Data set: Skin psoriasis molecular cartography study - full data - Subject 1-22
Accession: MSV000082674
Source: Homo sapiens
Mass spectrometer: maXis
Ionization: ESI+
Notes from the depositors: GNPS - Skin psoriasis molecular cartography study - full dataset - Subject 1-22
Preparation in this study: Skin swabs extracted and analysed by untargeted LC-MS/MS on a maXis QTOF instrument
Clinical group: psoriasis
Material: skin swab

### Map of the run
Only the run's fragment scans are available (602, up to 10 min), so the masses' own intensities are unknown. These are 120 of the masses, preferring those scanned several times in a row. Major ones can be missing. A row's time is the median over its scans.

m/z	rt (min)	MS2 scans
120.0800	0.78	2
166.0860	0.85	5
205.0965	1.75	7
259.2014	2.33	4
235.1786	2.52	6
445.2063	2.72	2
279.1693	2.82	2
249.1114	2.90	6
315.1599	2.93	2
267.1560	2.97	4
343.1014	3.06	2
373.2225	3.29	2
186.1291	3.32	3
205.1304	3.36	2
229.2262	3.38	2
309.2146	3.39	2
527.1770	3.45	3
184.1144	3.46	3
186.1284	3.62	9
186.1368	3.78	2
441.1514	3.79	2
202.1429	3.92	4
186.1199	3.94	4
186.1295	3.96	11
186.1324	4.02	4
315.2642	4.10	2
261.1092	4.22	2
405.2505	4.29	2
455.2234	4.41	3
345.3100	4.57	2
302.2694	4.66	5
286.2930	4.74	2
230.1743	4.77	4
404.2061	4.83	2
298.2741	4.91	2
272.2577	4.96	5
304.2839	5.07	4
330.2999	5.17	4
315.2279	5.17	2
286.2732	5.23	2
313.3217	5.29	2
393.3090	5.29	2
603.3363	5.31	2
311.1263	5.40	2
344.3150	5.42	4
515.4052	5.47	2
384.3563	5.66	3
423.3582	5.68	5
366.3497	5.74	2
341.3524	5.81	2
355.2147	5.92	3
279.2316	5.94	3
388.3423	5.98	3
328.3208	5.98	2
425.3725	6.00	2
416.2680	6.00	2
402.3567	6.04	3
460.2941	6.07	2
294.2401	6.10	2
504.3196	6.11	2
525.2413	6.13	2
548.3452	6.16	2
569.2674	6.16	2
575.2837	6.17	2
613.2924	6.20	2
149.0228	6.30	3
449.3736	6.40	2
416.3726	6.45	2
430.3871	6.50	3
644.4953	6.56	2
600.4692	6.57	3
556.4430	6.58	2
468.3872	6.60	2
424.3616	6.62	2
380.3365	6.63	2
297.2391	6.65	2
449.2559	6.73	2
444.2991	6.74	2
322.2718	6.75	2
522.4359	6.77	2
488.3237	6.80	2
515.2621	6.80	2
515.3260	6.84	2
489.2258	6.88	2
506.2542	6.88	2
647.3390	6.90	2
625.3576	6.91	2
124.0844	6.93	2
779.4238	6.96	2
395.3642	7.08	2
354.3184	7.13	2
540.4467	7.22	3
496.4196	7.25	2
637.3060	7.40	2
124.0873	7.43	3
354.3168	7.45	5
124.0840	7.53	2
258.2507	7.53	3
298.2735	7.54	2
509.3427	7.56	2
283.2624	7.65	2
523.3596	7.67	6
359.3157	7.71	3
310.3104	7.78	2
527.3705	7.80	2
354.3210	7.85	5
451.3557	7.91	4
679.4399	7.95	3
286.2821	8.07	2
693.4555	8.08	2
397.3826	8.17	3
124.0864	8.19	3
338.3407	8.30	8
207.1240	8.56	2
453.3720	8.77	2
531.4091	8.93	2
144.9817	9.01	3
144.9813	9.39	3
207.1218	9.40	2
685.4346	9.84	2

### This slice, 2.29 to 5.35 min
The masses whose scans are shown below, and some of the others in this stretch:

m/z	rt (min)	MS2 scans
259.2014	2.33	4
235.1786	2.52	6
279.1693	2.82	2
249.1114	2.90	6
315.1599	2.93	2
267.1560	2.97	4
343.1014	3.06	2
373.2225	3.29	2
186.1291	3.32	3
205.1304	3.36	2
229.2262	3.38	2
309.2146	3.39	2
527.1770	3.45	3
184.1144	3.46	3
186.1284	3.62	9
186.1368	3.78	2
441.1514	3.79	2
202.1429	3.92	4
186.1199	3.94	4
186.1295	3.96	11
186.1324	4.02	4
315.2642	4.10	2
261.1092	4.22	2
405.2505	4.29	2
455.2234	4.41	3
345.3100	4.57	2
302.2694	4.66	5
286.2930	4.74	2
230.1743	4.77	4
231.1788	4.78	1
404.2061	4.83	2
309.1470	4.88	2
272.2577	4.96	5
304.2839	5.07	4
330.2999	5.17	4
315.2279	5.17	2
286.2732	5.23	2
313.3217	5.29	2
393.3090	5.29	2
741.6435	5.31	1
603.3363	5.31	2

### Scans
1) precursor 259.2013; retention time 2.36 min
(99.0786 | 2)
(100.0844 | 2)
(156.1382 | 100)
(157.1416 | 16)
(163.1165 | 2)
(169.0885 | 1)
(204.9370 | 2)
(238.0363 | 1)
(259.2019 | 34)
Likely formula C13H26N2O3 ([M+H]+, ion C13H27N2O3+). A better scan would help confirm this. Confidence 0.77.
Peak assignments: 156.1382: C9H18NO+; 259.2019: precursor

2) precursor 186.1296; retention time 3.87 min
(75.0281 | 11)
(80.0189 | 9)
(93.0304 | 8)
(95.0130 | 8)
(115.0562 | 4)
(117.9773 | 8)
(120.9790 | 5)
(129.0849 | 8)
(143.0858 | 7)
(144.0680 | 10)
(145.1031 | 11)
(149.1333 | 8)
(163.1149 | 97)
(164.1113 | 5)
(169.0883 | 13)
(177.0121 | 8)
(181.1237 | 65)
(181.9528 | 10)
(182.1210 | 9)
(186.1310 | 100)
Fragments with one fitting formula: 143.0858 C11H11+. No formula scored well. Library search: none.

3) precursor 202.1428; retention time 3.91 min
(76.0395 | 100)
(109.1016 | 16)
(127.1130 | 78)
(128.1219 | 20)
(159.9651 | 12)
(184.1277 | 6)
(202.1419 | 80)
Capryloylglycine, CCCCCCCC(=O)NCC(=O)O; C10H19NO3, [M+H]+. No standard was run. Confidence 0.93. Likely class: Carboxylic acids and derivatives. A better scan would help confirm this.
Peak assignments: 76.0395: C2H6NO2+; 109.1016: C8H13+ (loss of C2H7NO3); 202.1419: precursor
Candidates for C10H19NO3 [M+H]+, with the chance of each: 0.93 Capryloylglycine, CCCCCCCC(=O)NCC(=O)O; 0.07 not listed

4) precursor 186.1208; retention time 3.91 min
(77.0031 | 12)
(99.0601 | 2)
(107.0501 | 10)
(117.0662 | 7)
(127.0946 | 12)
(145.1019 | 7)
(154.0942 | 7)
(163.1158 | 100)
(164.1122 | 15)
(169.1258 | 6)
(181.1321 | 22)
No formula scored well. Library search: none.

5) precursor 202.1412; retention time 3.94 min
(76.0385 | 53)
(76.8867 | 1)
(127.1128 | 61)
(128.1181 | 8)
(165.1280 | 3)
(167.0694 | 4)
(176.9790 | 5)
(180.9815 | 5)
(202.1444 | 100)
Fragments with one fitting formula: 127.1128 C8H15O+, 76.0385 C2H6NO2+. No formula scored well. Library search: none.

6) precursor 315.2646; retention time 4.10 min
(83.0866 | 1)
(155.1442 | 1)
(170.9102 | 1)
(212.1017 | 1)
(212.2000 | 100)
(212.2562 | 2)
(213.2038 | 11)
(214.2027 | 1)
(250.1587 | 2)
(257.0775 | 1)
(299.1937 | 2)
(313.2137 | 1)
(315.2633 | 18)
Ion formula probably C17H35N2O3+. A better scan would help confirm this. Confidence 0.84.
Peak assignments: 212.2000: C13H26NO+; 315.2633: precursor

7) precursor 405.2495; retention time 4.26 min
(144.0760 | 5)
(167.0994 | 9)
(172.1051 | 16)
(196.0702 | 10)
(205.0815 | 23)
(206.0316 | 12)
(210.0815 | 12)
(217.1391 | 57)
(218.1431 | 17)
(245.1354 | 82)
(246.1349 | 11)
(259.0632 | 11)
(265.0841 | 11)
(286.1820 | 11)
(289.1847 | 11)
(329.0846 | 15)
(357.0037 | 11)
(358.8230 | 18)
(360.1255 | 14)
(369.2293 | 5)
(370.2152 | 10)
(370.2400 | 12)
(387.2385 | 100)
Ion formula C20H37O8+; adduct and structure open. A better scan would help confirm this. Much of the strong signal is not assigned to this ion.

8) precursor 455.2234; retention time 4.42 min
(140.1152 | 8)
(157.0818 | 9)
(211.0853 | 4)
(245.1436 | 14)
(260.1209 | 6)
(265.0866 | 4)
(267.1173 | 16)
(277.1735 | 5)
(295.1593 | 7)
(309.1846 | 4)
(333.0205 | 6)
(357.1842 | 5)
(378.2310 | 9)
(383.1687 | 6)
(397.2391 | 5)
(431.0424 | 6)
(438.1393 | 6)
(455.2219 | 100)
Ion formula probably C21H36NaO9+. Another ion of the same compound would help confirm this.

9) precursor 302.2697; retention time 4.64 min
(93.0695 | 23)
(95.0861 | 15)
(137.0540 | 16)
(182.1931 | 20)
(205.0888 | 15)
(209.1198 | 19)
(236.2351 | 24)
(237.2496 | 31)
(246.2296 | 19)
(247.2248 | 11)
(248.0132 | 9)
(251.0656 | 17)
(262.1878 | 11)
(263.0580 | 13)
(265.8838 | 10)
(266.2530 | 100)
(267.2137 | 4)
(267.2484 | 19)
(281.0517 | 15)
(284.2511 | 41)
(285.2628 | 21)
Ion formula probably C17H36NO3+. A better scan would help confirm this. Much of the strong signal is not assigned to this ion.

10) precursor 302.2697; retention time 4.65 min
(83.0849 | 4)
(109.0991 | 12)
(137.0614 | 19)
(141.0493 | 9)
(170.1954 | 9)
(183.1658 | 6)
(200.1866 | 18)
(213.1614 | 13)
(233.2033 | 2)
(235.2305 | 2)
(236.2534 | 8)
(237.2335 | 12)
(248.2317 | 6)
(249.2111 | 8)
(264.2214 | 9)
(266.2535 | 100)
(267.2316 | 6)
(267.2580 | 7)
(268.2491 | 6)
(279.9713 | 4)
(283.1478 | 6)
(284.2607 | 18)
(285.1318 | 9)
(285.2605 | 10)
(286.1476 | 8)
Ion formula C17H36NO3+; adduct and structure open. A better scan would help confirm this. Much of the strong signal is not assigned to this ion.

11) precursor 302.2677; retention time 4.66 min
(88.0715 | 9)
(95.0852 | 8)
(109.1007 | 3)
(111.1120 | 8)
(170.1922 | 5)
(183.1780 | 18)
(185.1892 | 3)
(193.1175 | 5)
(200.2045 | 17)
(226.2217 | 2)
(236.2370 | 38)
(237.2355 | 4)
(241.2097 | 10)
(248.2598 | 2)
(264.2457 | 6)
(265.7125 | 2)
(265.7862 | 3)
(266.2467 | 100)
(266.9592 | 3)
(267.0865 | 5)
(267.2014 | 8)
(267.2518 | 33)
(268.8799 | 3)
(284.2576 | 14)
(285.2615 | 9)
Ion formula probably C17H36NO3+. A better scan would help confirm this. Confidence 0.78.
Peak assignments: 95.0852: C7H11+; 236.2370: C16H30N+; 266.2467: C17H32NO+ (loss of 2 H2O); 284.2576: C17H34NO2+ (loss of H2O)
Candidates for C17H35NO3 [M+H]+, with the chance of each: 0.12 2-dodecyl-5-(hydroxymethyl)pyrrolidine-3,4-diol, CCCCCCCCCCCCC1NC(CO)C(O)C1O; 0.08 2-(hydroxymethyl)-6-undecylpiperidine-3,4-diol, CCCCCCCCCCCC1CC(O)C(O)C(CO)N1; 0.06 2-(1-hydroxytridecyl)pyrrolidine-3,4-diol, CCCCCCCCCCCCC(O)C1NCC(O)C1O; 0.04 2-dodecylpiperidine-3,4,5-triol, CCCCCCCCCCCCC1NCC(O)C(O)C1O; 0.70 not listed

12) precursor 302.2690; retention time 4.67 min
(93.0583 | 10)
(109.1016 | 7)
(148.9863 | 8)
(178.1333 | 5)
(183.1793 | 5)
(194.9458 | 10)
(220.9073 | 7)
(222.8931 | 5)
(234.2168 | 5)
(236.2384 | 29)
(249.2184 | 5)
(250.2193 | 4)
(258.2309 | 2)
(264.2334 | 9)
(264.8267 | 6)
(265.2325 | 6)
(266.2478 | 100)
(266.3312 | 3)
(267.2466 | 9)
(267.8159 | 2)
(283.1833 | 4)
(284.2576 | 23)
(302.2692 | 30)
Ion formula C17H36NO3+; adduct and structure open. A better scan would help confirm this. Confidence 0.90.
Peak assignments: 93.0583: C6H7N+•; 109.1016: C8H13+; 236.2384: C16H30N+; 266.2478: C17H32NO+ (loss of 2 H2O); 284.2576: C17H34NO2+ (loss of H2O); 302.2692: precursor
Candidates for C17H35NO3 [M+H]+, with the chance of each: 0.12 2-dodecyl-5-(hydroxymethyl)pyrrolidine-3,4-diol, CCCCCCCCCCCCC1NC(CO)C(O)C1O; 0.07 2-(hydroxymethyl)-6-undecylpiperidine-3,4-diol, CCCCCCCCCCCC1CC(O)C(O)C(CO)N1; 0.06 2-(1-hydroxytridecyl)pyrrolidine-3,4-diol, CCCCCCCCCCCCC(O)C1NCC(O)C1O; 0.75 not listed

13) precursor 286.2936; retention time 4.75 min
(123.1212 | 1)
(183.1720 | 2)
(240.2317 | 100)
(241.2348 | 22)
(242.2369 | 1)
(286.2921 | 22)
Likely formula C17H36N2O ([M+H]+, ion C17H37N2O+). The selected precursor is its M+1 isotope peak. Confidence 0.83.

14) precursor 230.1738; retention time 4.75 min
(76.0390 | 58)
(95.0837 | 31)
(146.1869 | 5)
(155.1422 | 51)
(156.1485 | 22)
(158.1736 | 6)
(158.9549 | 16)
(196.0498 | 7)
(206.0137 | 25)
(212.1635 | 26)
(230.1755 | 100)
[M+H]+ of C12H23NO3; best candidate, uncertain: Gly-C10:0, CCCCCCCCCC(=O)NCC(=O)O. Confidence 0.53. Likely class: Carboxylic acids and derivatives. A better scan would help confirm this.
Peak assignments: 76.0390: C2H6NO2+; 155.1422: C10H19O+ (loss of C2H5NO2); 212.1635: C12H22NO2+ (loss of H2O); 230.1755: precursor
Candidates for C12H23NO3 [M+H]+, with the chance of each: 0.53 Gly-C10:0, CCCCCCCCCC(=O)NCC(=O)O; 0.47 not listed

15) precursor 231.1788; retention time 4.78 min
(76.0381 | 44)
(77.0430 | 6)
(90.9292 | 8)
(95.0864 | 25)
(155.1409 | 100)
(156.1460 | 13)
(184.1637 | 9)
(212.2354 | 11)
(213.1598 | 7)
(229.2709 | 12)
Ion formula C12H24NO3+; adduct and structure open. The selected precursor is its M+1 isotope peak.

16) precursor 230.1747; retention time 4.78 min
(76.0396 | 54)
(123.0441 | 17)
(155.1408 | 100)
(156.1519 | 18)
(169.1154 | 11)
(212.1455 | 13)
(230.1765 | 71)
Ion formula C12H24NO3+; adduct and structure open. A better scan would help confirm this.

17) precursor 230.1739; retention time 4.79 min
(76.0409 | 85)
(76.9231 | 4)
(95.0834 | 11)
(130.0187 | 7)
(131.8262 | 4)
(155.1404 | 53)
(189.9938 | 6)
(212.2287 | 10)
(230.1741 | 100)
Ion formula C12H24NO3+; adduct and structure open. A better scan would help confirm this.

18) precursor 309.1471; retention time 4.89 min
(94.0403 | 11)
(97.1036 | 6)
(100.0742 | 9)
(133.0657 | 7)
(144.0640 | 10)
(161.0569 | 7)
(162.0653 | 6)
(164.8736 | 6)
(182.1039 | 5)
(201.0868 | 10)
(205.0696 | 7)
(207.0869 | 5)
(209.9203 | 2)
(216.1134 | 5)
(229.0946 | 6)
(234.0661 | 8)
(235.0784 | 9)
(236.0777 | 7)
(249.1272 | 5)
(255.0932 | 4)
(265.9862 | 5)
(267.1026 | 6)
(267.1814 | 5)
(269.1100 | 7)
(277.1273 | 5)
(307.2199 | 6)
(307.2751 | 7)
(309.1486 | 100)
Ion formula C20H21O3+; adduct and structure open. A better scan would help confirm this.

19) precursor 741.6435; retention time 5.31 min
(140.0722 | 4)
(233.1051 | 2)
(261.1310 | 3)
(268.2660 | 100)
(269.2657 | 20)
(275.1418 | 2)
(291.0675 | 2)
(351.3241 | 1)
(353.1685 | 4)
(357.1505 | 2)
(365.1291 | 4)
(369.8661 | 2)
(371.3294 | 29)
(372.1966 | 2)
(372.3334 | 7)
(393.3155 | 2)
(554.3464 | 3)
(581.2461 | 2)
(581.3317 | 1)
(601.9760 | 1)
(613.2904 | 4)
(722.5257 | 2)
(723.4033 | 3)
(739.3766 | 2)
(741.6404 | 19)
Ion formula probably C42H85N4O6+.

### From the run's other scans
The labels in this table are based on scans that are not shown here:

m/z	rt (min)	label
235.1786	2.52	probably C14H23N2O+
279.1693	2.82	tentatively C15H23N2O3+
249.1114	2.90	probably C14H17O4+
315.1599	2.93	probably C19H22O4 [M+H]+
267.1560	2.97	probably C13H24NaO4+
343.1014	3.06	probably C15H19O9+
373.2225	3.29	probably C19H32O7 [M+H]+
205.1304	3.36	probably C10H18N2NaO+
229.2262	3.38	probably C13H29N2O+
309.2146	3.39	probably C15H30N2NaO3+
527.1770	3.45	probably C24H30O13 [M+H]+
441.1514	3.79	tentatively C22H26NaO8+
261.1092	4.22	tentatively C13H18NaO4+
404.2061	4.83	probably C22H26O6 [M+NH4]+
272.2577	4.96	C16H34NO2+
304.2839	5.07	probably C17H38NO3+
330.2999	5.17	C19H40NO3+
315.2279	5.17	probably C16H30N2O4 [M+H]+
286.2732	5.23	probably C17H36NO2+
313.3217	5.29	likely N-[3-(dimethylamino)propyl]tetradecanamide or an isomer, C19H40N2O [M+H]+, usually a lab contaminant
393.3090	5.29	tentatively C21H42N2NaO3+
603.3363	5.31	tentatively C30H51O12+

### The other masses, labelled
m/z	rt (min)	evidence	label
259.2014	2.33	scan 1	probably C13H26N2O3 [M+H]+
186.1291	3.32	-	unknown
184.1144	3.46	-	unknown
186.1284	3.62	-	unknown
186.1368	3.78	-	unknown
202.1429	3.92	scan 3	likely Capryloylglycine, C10H19NO3 [M+H]+
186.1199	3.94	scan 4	unknown
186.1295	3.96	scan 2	unknown
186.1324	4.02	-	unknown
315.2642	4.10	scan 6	tentatively C17H35N2O3+
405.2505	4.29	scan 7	probably C20H37O8+ (the spectrum may be mixed)
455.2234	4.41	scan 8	tentatively C21H36NaO9+
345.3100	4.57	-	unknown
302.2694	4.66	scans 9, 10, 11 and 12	tentatively C17H36NO3+ (the spectrum may be mixed)
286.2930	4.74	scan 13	perhaps an isotope peak of C17H37N2O+
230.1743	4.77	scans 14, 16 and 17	tentatively Gly-C10:0, C12H23NO3 [M+H]+
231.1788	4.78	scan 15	perhaps an isotope peak of C12H24NO3+
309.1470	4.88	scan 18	probably C20H21O3+
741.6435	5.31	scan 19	tentatively C42H85N4O6+